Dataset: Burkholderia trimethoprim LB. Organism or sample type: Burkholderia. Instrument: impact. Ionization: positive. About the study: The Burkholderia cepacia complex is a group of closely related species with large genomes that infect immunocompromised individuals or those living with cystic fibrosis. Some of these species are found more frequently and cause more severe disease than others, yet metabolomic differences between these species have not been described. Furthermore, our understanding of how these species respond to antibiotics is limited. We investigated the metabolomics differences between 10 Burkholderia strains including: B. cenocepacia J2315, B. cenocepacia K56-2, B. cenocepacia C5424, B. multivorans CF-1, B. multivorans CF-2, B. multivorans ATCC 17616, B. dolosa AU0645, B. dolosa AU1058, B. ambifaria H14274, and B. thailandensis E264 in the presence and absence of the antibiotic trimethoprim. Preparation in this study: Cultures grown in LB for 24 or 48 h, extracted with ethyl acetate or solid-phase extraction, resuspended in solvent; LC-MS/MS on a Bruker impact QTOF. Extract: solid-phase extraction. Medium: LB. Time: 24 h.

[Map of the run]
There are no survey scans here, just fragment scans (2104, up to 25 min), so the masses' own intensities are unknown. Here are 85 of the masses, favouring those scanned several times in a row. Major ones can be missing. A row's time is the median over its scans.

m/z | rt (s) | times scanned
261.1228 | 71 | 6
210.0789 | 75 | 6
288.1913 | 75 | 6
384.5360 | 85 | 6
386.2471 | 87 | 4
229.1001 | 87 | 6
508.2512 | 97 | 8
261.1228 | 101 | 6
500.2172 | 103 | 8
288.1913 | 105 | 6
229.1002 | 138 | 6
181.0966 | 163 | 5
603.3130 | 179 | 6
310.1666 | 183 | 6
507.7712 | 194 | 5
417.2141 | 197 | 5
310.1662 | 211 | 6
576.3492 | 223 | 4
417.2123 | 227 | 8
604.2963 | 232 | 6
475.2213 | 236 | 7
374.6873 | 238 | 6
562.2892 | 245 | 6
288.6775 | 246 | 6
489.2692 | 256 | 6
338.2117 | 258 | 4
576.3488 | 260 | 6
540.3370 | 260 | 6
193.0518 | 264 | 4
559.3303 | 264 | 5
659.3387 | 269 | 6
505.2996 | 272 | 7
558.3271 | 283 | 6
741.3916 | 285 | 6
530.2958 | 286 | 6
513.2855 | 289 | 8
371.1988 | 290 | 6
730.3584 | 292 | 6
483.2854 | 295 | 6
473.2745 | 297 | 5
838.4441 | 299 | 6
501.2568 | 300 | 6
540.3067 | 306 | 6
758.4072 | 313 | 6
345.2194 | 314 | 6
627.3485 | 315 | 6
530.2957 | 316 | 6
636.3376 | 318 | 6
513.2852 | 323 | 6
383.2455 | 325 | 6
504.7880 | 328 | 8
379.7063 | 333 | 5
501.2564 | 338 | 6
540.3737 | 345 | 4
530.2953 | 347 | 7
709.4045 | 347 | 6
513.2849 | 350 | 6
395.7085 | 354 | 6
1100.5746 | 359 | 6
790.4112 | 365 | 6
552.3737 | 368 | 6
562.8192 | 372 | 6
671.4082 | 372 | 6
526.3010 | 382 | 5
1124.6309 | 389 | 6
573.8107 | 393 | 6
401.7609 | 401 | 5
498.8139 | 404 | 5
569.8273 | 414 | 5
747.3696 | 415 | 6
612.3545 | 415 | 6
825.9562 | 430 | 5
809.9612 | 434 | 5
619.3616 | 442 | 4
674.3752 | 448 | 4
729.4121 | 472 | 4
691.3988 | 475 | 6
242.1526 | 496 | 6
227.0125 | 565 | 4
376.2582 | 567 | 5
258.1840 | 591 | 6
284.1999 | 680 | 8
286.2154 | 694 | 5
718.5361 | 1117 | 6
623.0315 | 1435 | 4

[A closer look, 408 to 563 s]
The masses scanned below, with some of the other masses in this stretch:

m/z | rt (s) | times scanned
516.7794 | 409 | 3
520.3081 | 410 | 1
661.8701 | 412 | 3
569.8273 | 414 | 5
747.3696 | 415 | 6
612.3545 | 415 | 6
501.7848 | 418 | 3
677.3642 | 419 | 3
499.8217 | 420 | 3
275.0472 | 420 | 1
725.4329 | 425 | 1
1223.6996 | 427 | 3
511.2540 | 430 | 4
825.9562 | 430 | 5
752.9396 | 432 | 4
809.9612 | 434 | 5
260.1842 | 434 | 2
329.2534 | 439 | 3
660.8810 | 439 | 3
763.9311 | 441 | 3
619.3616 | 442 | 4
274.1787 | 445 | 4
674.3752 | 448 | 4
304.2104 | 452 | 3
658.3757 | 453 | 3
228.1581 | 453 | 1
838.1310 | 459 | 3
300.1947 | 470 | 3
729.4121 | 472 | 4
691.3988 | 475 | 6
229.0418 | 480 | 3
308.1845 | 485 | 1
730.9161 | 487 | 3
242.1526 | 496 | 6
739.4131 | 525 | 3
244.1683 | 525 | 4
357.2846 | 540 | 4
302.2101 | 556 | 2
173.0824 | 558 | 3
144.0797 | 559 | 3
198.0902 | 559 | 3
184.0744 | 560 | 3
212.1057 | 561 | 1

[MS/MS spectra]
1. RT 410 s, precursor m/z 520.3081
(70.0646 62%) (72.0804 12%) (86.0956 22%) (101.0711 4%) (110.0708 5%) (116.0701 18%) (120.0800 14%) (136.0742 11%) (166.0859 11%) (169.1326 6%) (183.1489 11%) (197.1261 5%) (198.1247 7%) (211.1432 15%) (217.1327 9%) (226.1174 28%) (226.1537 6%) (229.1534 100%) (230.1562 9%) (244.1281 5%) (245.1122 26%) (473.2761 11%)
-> Small ions: 120.0800 C8H10N+, 116.0701 C5H10NO2+, 86.0956 C5H12N+, 72.0804 C4H10N+, 70.0646 C4H8N+.

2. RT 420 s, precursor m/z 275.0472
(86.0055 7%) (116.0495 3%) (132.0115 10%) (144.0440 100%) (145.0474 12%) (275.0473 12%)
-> Ion C13H11N2O3S+, likely [M+H]+ of C13H10N2O3S; structure open.
Annotated peaks:
  86.0055: C3H4NS+ loss of C10H7NO3
  132.0115: C4H6NO2S+ loss of C9H5NO
  144.0440: C9H6NO+ loss of C4H5NO2S
  275.0473: C13H11N2O3S+ precursor
Chance of each structure for C13H10N2O3S [M+H]+:
  Indolokine A4, O=C(C1=NC(C(=O)O)CS1)c1c[nH]c2ccccc12, p=0.49
  not listed, p=0.51

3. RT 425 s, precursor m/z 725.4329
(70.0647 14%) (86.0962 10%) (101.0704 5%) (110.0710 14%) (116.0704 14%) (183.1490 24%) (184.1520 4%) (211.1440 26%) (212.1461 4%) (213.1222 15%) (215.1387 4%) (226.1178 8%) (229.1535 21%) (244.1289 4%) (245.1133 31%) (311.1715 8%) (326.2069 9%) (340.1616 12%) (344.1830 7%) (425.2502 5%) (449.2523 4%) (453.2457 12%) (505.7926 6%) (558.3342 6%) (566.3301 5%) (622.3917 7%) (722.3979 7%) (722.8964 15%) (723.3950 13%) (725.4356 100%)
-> Small ions: 116.0704 C5H10NO2+, 110.0710 C5H8N3+, 101.0704 C4H9N2O+, 86.0962 C5H12N+, 70.0647 C4H8N+.

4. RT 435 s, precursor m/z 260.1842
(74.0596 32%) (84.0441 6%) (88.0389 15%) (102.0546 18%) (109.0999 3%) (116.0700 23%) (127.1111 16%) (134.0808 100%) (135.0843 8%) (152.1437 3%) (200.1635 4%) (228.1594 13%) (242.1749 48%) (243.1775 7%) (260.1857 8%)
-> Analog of Thr-C8:0 (CCCCCCCC(=O)NC(C(=O)O)C(C)O); mass difference +14.0157, +CH2. 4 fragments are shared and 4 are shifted. So [M+H]+ of C13H25NO4. The formula is firmer than the structure.
Annotated peaks:
  74.0596: C3H8NO+ loss of C10H18O3
  84.0441: C4H6NO+ loss of C9H20O3
  88.0389: C3H6NO2+ loss of C10H20O2
  102.0546: C4H8NO2+ loss of C9H18O2
  109.0999: C8H13+ loss of C5H13NO4
  116.0700: C5H10NO2+ loss of C8H16O2
  127.1111: C8H15O+ loss of C5H11NO3
  134.0808: C5H12NO3+ loss of C8H14O
  200.1635: C11H22NO2+ loss of C2H4O2
  228.1594: C12H22NO3+ loss of CH4O
  242.1749: C13H24NO3+ loss of H2O
  260.1857: C13H26NO4+ precursor

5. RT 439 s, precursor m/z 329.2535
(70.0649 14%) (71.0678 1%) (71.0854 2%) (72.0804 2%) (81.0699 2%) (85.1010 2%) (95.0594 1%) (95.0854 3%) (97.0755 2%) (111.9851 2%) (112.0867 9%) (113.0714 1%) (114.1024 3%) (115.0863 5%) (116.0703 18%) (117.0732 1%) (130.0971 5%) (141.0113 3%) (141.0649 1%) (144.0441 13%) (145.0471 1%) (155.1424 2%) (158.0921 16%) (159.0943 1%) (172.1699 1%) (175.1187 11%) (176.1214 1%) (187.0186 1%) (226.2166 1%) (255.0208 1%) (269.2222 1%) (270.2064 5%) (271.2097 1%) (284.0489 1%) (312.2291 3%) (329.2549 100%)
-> Ion C16H33N4O3+, likely [M+H]+ of C16H32N4O3; structure open. Likely class: Carboxylic acids and derivatives.
Annotated peaks:
  70.0649: C4H8N+
  71.0854: C5H11+
  72.0804: C4H10N+
  81.0699: C6H9+
  85.1010: C6H13+
  95.0594: C5H7N2+
  95.0854: C7H11+
  97.0755: C5H9N2+
  112.0867: C5H10N3+
  113.0714: C5H9N2O+
  114.1024: C5H12N3+
  115.0863: C5H11N2O+
  116.0703: C5H10NO2+
  130.0971: C5H12N3O+ loss of C11H21NO2
  141.0649: C6H9N2O2+ loss of C10H24N2O
  144.0441: C9H6NO+
  155.1424: C10H19O+ loss of C6H14N4O2
  158.0921: C6H12N3O2+ loss of C10H21NO
  172.1699: C10H22NO+ loss of C6H11N3O2
  175.1187: C6H15N4O2+ loss of C10H18O
  226.2166: C14H28NO+ loss of C2H5N3O2
  269.2222: C15H29N2O2+ loss of CH4N2O
  270.2064: C15H28NO3+ loss of CH5N3
  329.2549: C16H33N4O3+ precursor
Chance of each structure for C16H32N4O3 [M+H]+:
  C10:0 N-Acyl Arginine, CCCCCCCCCC(=O)NC(CCCNC(=N)N)C(=O)O (in silico), p=0.13
  not listed, p=0.87

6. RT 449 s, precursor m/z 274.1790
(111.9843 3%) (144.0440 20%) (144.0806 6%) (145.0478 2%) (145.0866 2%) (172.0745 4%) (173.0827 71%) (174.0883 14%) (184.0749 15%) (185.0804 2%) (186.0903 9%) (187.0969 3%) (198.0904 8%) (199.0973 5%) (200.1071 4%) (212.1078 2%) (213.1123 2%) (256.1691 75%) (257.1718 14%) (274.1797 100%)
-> Ion C17H24NO2+, likely [M+H]+ of C17H23NO2; structure open. Likely class: Quinolines and derivatives.
Annotated peaks:
  144.0440: C9H6NO+ loss of C8H18O
  144.0806: C10H10N+ loss of C7H14O2
  172.0745: C11H10NO+ loss of C6H14O
  173.0827: C11H11NO+•
  186.0903: C12H12NO+ loss of C5H12O
  200.1071: C13H14NO+ loss of C4H10O
  256.1691: C17H22NO+ loss of H2O
  274.1797: C17H24NO2+ precursor
Chance of each structure for C17H23NO2 [M+H]+:
  Cc1c(CCCCCCCO)[nH]c2ccccc2c1=O (in silico), p=0.10
  Cc1c(CCCCCC(C)O)[nH]c2ccccc2c1=O (in silico), p=0.03
  not listed, p=0.87

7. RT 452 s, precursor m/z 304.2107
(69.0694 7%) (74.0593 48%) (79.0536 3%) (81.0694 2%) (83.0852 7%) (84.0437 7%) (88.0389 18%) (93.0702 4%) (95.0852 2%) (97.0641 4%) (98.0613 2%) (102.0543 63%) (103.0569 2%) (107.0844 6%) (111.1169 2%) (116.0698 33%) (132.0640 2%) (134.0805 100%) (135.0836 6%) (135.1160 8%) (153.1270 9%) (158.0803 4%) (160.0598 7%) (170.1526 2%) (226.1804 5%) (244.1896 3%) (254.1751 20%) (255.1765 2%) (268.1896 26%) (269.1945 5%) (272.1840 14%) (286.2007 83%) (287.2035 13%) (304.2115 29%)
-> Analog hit: 3-hydroxypentanoyl homoserine | CCC(O)CC(=O)NC(CCO)C(=O)O | [M+H]+ | delta +84.0939 | +C6H12. 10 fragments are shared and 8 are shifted. Ion C15H30NO5+, neutral C15H29NO5. The link is tentative.
Annotated peaks:
  74.0593: C3H8NO+
  84.0437: C4H6NO+
  88.0389: C3H6NO2+
  102.0543: C4H8NO2+
  116.0698: C5H10NO2+ loss of C10H20O3
  134.0805: C5H12NO3+ loss of C10H18O2
  153.1270: C10H17O+ loss of C5H13NO4
  158.0803: C7H12NO3+ loss of C8H18O2
  160.0598: C6H10NO4+ loss of C9H20O
  170.1526: C10H20NO+ loss of C5H10O4
  226.1804: C13H24NO2+ loss of C2H6O3
  244.1896: C13H26NO3+ loss of C2H4O2
  254.1751: C14H24NO3+
  268.1896: C15H26NO3+ loss of 2 H2O
  272.1840: C14H26NO4+ loss of CH4O
  286.2007: C15H28NO4+ loss of H2O
  304.2115: C15H30NO5+ precursor

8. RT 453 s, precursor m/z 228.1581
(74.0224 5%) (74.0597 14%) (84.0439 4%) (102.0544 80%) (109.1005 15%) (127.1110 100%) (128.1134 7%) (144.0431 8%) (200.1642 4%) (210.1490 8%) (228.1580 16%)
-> Putatively C8-homoserine lactone (C12H21NO3, [M+H]+): CCCCCCCC(=O)NC1CCOC1=O.
Annotated peaks:
  102.0544: C4H8NO2+ (piece *NC1CCOC1=O)
  109.1005: C8H13+ loss of C4H9NO3
  127.1110: C8H15O+ (piece *C(=O)CCCCCCC)
  200.1642: C11H22NO2+ loss of CO
  210.1490: C12H20NO2+ loss of H2O
  228.1580: C12H22NO3+ precursor

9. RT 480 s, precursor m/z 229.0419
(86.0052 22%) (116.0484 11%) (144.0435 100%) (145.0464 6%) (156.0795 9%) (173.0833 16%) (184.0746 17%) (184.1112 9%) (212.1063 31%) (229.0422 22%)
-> [M+H]+ of C12H8N2OS, probably Indothiazinone, O=C(c1nccs1)c1c[nH]c2ccccc12. A better scan would help confirm this.
Annotated peaks:
  86.0052: C3H4NS+ loss of C9H5NO
  116.0484: C8H6N+ (piece *c1c[nH]c2ccccc12)
  144.0435: C9H6NO+ (piece *C(=O)c1c[nH]c2ccccc12)
  229.0422: C12H9N2OS+ precursor
Chance of each structure for C12H8N2OS [M+H]+:
  Indothiazinone, O=C(c1nccs1)c1c[nH]c2ccccc12, p=0.76
  not listed, p=0.24

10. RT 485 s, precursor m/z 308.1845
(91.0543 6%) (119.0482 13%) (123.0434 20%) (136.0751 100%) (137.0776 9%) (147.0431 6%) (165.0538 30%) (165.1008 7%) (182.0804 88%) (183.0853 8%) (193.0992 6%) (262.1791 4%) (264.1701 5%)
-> Tyr-C8:0, C17H25NO4, [M+H]+, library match (level 2). SMILES CCCCCCCC(=O)NC(Cc1ccc(O)cc1)C(=O)O No standard was run, so an isomer is possible.
Annotated peaks:
  91.0543: C7H7+ benzyl/tropylium
  119.0482: C8H7O+ loss of C9H19NO3
  123.0434: C7H7O2+ loss of C10H19NO2
  136.0751: C8H10NO+ tyrosine immonium
  147.0431: C9H7O2+ loss of C8H19NO2
  165.0538: C9H9O3+ (piece *C(Cc1ccc(O)cc1)C(=O)O)
  182.0804: C9H12NO3+ (piece *NC(Cc1ccc(O)cc1)C(=O)O)
  262.1791: C16H24NO2+ loss of CH2O2

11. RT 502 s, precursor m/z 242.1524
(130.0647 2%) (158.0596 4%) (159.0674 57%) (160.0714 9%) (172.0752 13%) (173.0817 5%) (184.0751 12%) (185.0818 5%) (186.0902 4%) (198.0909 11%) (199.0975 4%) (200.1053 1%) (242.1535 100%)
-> Composition C16H20NO+; not identified further. Likely class: Quinolines and derivatives.
Annotated peaks:
  130.0647: C9H8N+ loss of C7H12O
  158.0596: C10H8NO+ loss of C6H12
  159.0674: C10H9NO+•
  172.0752: C11H10NO+ loss of C5H10
  184.0751: C12H10NO+ loss of C4H10
  186.0902: C12H12NO+ loss of C4H8
  198.0909: C13H12NO+ loss of C3H8
  242.1535: C16H20NO+ precursor

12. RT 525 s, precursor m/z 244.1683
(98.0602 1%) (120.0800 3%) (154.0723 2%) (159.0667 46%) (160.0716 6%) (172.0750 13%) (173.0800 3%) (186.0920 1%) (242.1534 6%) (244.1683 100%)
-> C16H21NO, seen as [M+H]+; assigned to HHQ, CCCCCCCc1cc(=O)c2ccccc2[nH]1.
Annotated peaks:
  120.0800: C8H10N+ loss of C8H12O
  159.0667: C10H9NO+•
  172.0750: C11H10NO+ (piece *CCc1cc(=O)c2ccccc2[nH]1)
  244.1683: C16H22NO+ precursor
Chance of each structure for C16H21NO [M+H]+:
  HHQ, CCCCCCCc1cc(=O)c2ccccc2[nH]1, p=0.98
  not listed, p=0.02

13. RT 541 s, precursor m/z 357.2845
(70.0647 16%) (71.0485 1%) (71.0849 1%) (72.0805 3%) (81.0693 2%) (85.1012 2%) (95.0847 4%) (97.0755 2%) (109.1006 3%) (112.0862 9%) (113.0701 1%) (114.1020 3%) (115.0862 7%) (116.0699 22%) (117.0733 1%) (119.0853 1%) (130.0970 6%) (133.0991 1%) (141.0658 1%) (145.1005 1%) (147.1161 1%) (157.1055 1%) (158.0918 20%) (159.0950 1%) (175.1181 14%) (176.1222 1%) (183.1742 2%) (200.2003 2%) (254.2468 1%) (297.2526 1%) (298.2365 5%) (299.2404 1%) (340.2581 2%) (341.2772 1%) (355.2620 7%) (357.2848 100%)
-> Level 2: Arg-C12:0 | C18H36N4O3 | [M+H]+ | CCCCCCCCCCCC(=O)NC(CCCN=C(N)N)C(=O)O The spectrum does not place double bonds or branches.
Annotated peaks:
  70.0647: C4H8N+
  71.0485: C4H7O+
  71.0849: C5H11+
  72.0805: C4H10N+
  81.0693: C6H9+
  85.1012: C6H13+
  95.0847: C7H11+
  97.0755: C5H9N2+
  109.1006: C8H13+
  112.0862: C5H10N3+
  113.0701: C5H9N2O+
  114.1020: C5H12N3+
  115.0862: C5H11N2O+
  116.0699: C5H10NO2+
  130.0970: C5H12N3O+
  158.0918: C6H12N3O2+ loss of C12H25NO
  175.1181: C6H15N4O2+ loss of C12H22O
  183.1742: C12H23O+ loss of C6H14N4O2
  200.2003: C12H26NO+ loss of C6H11N3O2
  254.2468: C16H32NO+ loss of C2H5N3O2
  297.2526: C17H33N2O2+ loss of CH4N2O
  298.2365: C17H32NO3+ loss of CH5N3
  340.2581: C18H34N3O3+ loss of NH3
  357.2848: C18H37N4O3+ precursor

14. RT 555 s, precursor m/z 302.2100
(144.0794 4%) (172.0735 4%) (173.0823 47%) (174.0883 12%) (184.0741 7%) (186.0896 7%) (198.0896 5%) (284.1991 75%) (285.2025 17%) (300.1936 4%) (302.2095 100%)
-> Ion C19H28NO2+, likely [M+H]+ of C19H27NO2; structure open.
Annotated peaks:
  144.0794: C10H10N+ loss of C9H18O2
  173.0823: C11H11NO+•
  284.1991: C19H26NO+ loss of H2O
  302.2095: C19H28NO2+ precursor
Chance of each structure for C19H27NO2 [M+H]+:
  CCCCCCCCCc1c(C)c(O)c2ccccc2[n+]1[O-], p=0.26
  Cc1c(CCCCCCCCCO)[nH]c2ccccc2c1=O (in silico), p=0.04
  not listed, p=0.70

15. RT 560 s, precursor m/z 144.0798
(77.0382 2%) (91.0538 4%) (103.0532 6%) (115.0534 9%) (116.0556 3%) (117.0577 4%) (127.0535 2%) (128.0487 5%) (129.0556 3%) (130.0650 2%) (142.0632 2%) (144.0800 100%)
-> Composition C10H10N+; not identified further.
Annotated peaks:
  77.0382: C6H5+ loss of C4H5N
  91.0538: C7H7+ loss of C3H3N
  103.0532: C8H7+ loss of C2H3N
  115.0534: C9H7+ loss of CH3N
  117.0577: C8H7N+•
  127.0535: C10H7+ loss of NH3
  128.0487: C9H6N+ loss of CH4
  130.0650: C9H8N+ loss of CH2
  144.0800: C10H10N+ precursor

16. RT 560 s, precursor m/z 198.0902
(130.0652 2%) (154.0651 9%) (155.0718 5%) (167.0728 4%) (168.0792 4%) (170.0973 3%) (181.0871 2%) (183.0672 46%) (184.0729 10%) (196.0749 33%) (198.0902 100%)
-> Composition C13H12NO+; not identified further.
Annotated peaks:
  154.0651: C11H8N+ loss of C2H4O
  155.0718: C11H9N+•
  183.0672: C12H9NO+•
  198.0902: C13H12NO+ precursor

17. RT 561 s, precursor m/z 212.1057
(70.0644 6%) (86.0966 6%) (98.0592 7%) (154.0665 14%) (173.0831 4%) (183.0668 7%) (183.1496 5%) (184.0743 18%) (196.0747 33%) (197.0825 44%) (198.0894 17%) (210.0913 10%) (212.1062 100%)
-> Ion C14H14NO+; neutral C14H13NO, RDBE 9; structure open.
Annotated peaks:
  70.0644: C4H8N+ loss of C10H6O
  98.0592: C5H8NO+ loss of C9H6
  183.0668: C12H9NO+•
  196.0747: C13H10NO+ loss of CH4
  197.0825: C13H11NO+•
  212.1062: C14H14NO+ precursor

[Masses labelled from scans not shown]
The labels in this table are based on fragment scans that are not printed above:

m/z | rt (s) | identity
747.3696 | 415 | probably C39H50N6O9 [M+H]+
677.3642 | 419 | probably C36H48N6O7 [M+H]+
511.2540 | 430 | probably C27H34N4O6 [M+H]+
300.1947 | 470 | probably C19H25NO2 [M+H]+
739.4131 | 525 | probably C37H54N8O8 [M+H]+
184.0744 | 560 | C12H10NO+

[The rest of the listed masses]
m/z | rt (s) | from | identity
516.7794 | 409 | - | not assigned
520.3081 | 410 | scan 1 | not assigned
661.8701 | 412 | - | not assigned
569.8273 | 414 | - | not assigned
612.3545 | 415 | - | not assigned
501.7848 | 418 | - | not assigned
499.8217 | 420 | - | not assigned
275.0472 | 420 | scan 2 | probably C13H10N2O3S [M+H]+
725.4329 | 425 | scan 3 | not assigned
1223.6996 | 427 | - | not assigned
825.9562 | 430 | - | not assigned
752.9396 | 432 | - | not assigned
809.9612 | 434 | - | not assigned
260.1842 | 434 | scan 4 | probably C13H25NO4 [M+H]+
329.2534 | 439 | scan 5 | probably C16H32N4O3 [M+H]+
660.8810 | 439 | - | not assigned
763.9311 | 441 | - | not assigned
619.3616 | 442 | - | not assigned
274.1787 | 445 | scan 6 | probably C17H23NO2 [M+H]+
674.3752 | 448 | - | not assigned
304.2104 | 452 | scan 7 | probably C15H29NO5 [M+H]+
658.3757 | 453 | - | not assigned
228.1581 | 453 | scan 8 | putatively C8-homoserine lactone, C12H21NO3 [M+H]+
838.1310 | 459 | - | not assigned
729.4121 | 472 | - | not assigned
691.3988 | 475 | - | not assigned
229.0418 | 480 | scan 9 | likely Indothiazinone, C12H8N2OS [M+H]+
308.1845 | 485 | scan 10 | putatively Tyr-C8:0, C17H25NO4 [M+H]+
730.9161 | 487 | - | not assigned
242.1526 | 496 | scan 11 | C16H20NO+
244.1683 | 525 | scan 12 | HHQ, C16H21NO [M+H]+
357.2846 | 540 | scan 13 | putatively Arg-C12:0 or an isomer, C18H36N4O3 [M+H]+
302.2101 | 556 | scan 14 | probably C19H27NO2 [M+H]+
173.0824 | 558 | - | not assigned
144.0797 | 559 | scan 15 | C10H10N+
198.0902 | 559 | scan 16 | C13H12NO+
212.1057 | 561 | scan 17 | C14H14NO+